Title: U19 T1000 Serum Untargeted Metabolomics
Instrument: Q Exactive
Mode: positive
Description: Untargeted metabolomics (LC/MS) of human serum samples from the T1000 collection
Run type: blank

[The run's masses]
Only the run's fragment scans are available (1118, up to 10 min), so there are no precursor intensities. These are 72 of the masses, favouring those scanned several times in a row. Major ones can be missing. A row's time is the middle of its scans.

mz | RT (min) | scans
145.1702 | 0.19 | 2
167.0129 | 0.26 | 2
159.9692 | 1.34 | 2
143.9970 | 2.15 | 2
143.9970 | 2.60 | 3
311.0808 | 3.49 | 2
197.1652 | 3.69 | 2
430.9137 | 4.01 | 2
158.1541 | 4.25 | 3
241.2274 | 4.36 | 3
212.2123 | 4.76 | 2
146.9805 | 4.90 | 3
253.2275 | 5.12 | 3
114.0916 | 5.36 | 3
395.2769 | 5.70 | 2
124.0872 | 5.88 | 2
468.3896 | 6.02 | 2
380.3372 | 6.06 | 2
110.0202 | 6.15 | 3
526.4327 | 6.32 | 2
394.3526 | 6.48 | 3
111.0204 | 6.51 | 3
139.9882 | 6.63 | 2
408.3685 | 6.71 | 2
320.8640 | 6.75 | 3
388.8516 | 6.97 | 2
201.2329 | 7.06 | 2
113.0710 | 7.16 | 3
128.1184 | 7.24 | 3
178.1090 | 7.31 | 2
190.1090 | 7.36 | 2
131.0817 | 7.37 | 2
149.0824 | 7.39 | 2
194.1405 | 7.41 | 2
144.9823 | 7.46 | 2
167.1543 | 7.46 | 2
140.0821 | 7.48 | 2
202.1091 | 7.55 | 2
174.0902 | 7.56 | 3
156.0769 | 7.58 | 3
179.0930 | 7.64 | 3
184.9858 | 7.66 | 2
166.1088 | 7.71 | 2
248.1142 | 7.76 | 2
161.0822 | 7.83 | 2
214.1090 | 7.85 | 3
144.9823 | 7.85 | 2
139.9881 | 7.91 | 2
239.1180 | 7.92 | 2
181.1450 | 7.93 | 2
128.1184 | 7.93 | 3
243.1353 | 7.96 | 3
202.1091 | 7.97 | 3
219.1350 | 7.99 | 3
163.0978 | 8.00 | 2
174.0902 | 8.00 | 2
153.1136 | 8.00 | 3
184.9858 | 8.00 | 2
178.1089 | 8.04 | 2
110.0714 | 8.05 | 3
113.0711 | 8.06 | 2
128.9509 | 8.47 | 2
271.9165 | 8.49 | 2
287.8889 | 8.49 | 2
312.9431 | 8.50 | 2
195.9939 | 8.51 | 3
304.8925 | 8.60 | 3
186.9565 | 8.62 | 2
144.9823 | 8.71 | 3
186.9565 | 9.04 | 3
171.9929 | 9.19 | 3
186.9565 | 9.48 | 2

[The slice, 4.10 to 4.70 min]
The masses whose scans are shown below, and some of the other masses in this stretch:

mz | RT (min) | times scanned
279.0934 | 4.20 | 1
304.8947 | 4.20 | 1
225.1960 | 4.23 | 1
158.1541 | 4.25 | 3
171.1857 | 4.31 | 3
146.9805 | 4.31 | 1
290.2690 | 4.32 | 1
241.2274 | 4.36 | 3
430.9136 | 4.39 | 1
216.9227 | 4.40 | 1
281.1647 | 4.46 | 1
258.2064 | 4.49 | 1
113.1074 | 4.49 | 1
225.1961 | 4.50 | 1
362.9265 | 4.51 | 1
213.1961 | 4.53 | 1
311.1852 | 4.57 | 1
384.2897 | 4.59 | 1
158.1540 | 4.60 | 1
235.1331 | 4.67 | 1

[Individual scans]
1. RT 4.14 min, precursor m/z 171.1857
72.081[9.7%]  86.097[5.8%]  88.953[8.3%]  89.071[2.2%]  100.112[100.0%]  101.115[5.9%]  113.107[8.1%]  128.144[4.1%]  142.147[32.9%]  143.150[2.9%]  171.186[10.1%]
Likely formula C10H22N2 ([M+H]+, ion C10H23N2+). Estimated probability 0.88.
Assigned peaks:
72.081 C4H10N+ (loss of C6H13N)
86.097 C5H12N+ (loss of C5H11N)
100.112 C6H14N+ (loss of C4H9N)
113.107 C6H13N2+ (loss of C4H10)
128.144 C8H18N+ (loss of C2H5N)
171.186 precursor
Chance of each structure for C10H22N2 [M+H]+:
N,N,N',N'-tetraethylethene-1,2-diamine, CCN(C=CN(CC)CC)CC 0.17
none of these 0.83

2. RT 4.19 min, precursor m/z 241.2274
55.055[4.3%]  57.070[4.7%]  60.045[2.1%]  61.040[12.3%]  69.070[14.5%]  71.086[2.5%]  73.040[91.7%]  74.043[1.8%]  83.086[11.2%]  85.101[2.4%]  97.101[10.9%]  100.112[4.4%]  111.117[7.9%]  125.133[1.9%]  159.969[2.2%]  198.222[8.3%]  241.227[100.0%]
Likely formula C14H28N2O ([M+H]+, ion C14H29N2O+). Estimated probability 0.90.
Assigned peaks:
55.055 C4H7+
57.070 C4H9+
69.070 C5H9+
73.040 C2H5N2O+
83.086 C6H11+
97.101 C7H13+
100.112 C6H14N+
111.117 C8H15+
198.222 C13H28N+ (loss of HNCO)
241.227 precursor
Chance of each structure for C14H28N2O [M+H]+:
4-undecylimidazolidin-2-one, CCCCCCCCCCCC1CNC(=O)N1 0.08
5,5-dipentyl-1,3-diazinan-2-one, CCCCCC1(CCCCC)CNC(=O)NC1 0.07
4,5,6-tri(propan-2-yl)-1,3-diazepan-2-one, CC(C)C1CNC(=O)NC(C(C)C)C1C(C)C 0.04
CCCCCC1(CCCCC)CCNC(=O)N1 (in silico) 0.03
none of these 0.78

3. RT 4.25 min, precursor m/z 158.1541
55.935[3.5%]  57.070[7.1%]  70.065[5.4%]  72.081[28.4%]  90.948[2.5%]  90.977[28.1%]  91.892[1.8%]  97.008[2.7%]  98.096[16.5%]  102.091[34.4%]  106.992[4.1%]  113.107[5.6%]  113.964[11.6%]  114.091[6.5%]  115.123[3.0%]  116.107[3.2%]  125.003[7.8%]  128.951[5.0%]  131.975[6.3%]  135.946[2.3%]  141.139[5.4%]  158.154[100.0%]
Likely formula C9H19NO ([M+H]+, ion C9H20NO+). Estimated probability 0.90.
Assigned peaks:
57.070 C4H9+
70.065 C4H8N+ (loss of C5H12O)
72.081 C4H10N+ (loss of C5H10O)
98.096 C6H12N+ (loss of C3H8O)
102.091 C5H12NO+ (loss of C4H8)
114.091 C6H12NO+ (loss of C3H8)
116.107 C6H14NO+ (loss of C3H6)
158.154 precursor
Chance of each structure for C9H19NO [M+H]+:
N-(2-methylpropyl)pentanamide, CCCCC(=O)NCC(C)C 0.11
3-methyl-N-(2-methylpropyl)butanamide, CC(C)CNC(=O)CC(C)C 0.08
N,N-dibutylformamide, CCCCN(C=O)CCCC 0.04
none of these 0.77

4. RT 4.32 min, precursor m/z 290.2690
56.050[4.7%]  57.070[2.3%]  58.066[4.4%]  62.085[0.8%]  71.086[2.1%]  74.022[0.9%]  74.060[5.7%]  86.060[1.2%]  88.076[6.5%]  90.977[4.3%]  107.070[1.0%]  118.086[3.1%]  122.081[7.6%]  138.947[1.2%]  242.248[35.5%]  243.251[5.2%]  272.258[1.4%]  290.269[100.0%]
Likely formula C16H35NO3 ([M+H]+, ion C16H36NO3+). Estimated probability 0.90. Class: Organonitrogen compounds.
Assigned peaks:
56.050 C3H6N+
57.070 C4H9+
58.066 C3H8N+
71.086 C5H11+
74.060 C3H8NO+
88.076 C4H10NO+
118.086 C5H12NO2+
122.081 C4H12NO3+
242.248 C15H32NO+ (loss of CH4O2)
290.269 precursor
Chance of each structure for C16H35NO3 [M+H]+:
N,N-bis(2-hydroxyethyl)dodecan-1-amine oxide, CCCCCCCCCCCC[N+]([O-])(CCO)CCO 0.49
none of these 0.51

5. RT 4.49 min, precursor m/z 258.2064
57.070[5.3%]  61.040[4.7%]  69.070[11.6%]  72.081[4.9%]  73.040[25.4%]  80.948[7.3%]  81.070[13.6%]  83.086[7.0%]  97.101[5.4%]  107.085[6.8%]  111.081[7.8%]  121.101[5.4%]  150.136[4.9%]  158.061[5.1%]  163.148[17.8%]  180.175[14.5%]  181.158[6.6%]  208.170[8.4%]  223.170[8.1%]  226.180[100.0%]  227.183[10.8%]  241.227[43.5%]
Likely formula C14H27NO3 ([M+H]+, ion C14H28NO3+). Estimated probability 0.93.
Assigned peaks:
57.070 C4H9+
69.070 C5H9+
72.081 C4H10N+
81.070 C6H9+
83.086 C6H11+
97.101 C7H13+
107.085 C8H11+
111.081 C7H11O+
121.101 C9H13+
163.148 C12H19+
180.175 C12H22N+ (loss of C2H6O3)
181.158 C12H21O+ (loss of C2H7NO2)
208.170 C13H22NO+
223.170 C14H23O2+ (loss of H2O + NH3)
226.180 C13H24NO2+ (loss of CH4O)

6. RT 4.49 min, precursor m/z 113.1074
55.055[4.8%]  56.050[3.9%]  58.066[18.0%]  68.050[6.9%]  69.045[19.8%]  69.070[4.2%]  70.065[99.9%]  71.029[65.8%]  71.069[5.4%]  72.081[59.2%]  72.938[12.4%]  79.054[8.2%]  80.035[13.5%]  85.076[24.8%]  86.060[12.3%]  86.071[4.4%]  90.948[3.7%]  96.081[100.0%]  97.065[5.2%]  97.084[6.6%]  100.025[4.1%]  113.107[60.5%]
Composition C6H13N2+; not identified further. Estimated probability 1.00.
Assigned peaks:
55.055 C4H7+ (loss of C2H6N2)
58.066 C3H8N+ (loss of C3H5N)
68.050 C4H6N+ (loss of C2H7N)
69.045 C3H5N2+ (loss of C3H8)
69.070 C5H9+ (loss of CH4N2)
70.065 C4H8N+ (loss of C2H5N)
72.081 C4H10N+ (loss of C2H3N)
85.076 C4H9N2+ (loss of C2H4)
96.081 C6H10N+ (loss of NH3)
113.107 precursor

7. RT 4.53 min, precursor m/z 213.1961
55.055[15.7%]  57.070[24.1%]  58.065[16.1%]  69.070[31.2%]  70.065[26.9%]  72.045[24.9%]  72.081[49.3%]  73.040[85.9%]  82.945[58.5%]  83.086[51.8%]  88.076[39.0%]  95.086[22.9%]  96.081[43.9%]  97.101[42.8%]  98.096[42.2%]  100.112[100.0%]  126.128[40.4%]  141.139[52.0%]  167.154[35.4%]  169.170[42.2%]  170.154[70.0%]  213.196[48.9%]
Likely formula C12H24N2O ([M+H]+, ion C12H25N2O+). Estimated probability 0.93.
Assigned peaks:
55.055 C4H7+
57.070 C4H9+
58.065 C3H8N+
69.070 C5H9+
70.065 C4H8N+
72.045 C3H6NO+
72.081 C4H10N+
73.040 C2H5N2O+
83.086 C6H11+
88.076 C4H10NO+
95.086 C7H11+
96.081 C6H10N+
97.101 C7H13+
98.096 C6H12N+
100.112 C6H14N+
126.128 C8H16N+ (loss of C4H9NO)
141.139 C8H17N2+ (loss of C4H8O)
167.154 C10H19N2+ (loss of C2H6O)
169.170 C10H21N2+ (loss of C2H4O)
170.154 C10H20NO+ (loss of C2H5N)
213.196 precursor
Chance of each structure for C12H24N2O [M+H]+:
C=CCCCCCCCCCNC(N)=O (in silico) 0.12
none of these 0.88

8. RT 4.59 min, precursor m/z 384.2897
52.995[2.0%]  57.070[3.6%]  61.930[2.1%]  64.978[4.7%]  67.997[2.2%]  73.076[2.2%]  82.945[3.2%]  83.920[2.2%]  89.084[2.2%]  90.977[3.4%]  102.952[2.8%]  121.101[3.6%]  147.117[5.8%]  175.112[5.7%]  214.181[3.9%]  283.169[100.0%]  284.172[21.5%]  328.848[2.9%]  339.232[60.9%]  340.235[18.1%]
Composition C25H38NO2+; not identified further. Estimated probability 0.97. Class: Benzene and substituted derivatives.
Assigned peaks:
147.117 C11H15+
175.112 C12H15O+
283.169 C19H23O2+
339.232 C23H31O2+ (loss of C2H7N)

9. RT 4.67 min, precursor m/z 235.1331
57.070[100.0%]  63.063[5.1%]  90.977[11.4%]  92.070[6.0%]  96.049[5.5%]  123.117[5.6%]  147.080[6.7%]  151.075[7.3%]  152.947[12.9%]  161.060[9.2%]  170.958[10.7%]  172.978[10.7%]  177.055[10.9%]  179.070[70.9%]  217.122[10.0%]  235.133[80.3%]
Likely formula C14H18O3 ([M+H]+, ion C14H19O3+). Estimated probability 0.94.
Assigned peaks:
57.070 C4H9+
123.117 C9H15+
147.080 C10H11O+ (loss of C4H8O2)
151.075 C9H11O2+ (loss of C5H8O)
161.060 C10H9O2+ (loss of C4H10O)
177.055 C10H9O3+ (loss of C4H10)
179.070 C10H11O3+ (loss of C4H8)
217.122 C14H17O2+ (loss of H2O)
235.133 precursor
Chance of each structure for C14H18O3 [M+H]+:
7-tert-butyl-5,8-dihydroxy-3,4-dihydro-2H-naphthalen-1-one, CC(C)(C)c1cc(O)c2c(c1O)C(=O)CCC2 0.09
1-(3-acetyl-5-tert-butyl-2-hydroxyphenyl)ethanone, CC(=O)c1cc(C(C)(C)C)cc(C(C)=O)c1O 0.04
CC(C)(C)c1cc(C(=O)O)c(O)c2c1CCC2 0.04
none of these 0.83

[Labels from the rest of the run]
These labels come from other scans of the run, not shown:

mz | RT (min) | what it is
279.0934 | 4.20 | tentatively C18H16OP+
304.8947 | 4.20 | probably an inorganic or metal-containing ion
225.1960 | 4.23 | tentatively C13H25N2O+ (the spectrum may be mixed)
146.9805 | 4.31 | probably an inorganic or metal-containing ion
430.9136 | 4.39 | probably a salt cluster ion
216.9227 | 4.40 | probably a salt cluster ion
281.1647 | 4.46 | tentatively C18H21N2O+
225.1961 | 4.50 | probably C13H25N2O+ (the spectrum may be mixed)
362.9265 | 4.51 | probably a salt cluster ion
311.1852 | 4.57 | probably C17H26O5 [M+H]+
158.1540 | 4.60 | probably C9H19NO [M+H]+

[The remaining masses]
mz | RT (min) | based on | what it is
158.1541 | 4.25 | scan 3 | probably C9H19NO [M+H]+
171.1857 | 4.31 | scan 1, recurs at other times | probably C10H22N2 [M+H]+ (perhaps background, or a peak's tail)
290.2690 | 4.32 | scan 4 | probably C16H35NO3 [M+H]+
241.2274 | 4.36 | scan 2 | probably C14H28N2O [M+H]+
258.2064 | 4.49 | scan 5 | probably C14H27NO3 [M+H]+
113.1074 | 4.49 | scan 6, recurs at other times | C6H13N2+ (perhaps background, or a peak's tail)
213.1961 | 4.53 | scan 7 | probably C12H24N2O [M+H]+
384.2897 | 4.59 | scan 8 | C25H38NO2+
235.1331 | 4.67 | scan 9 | probably C14H18O3 [M+H]+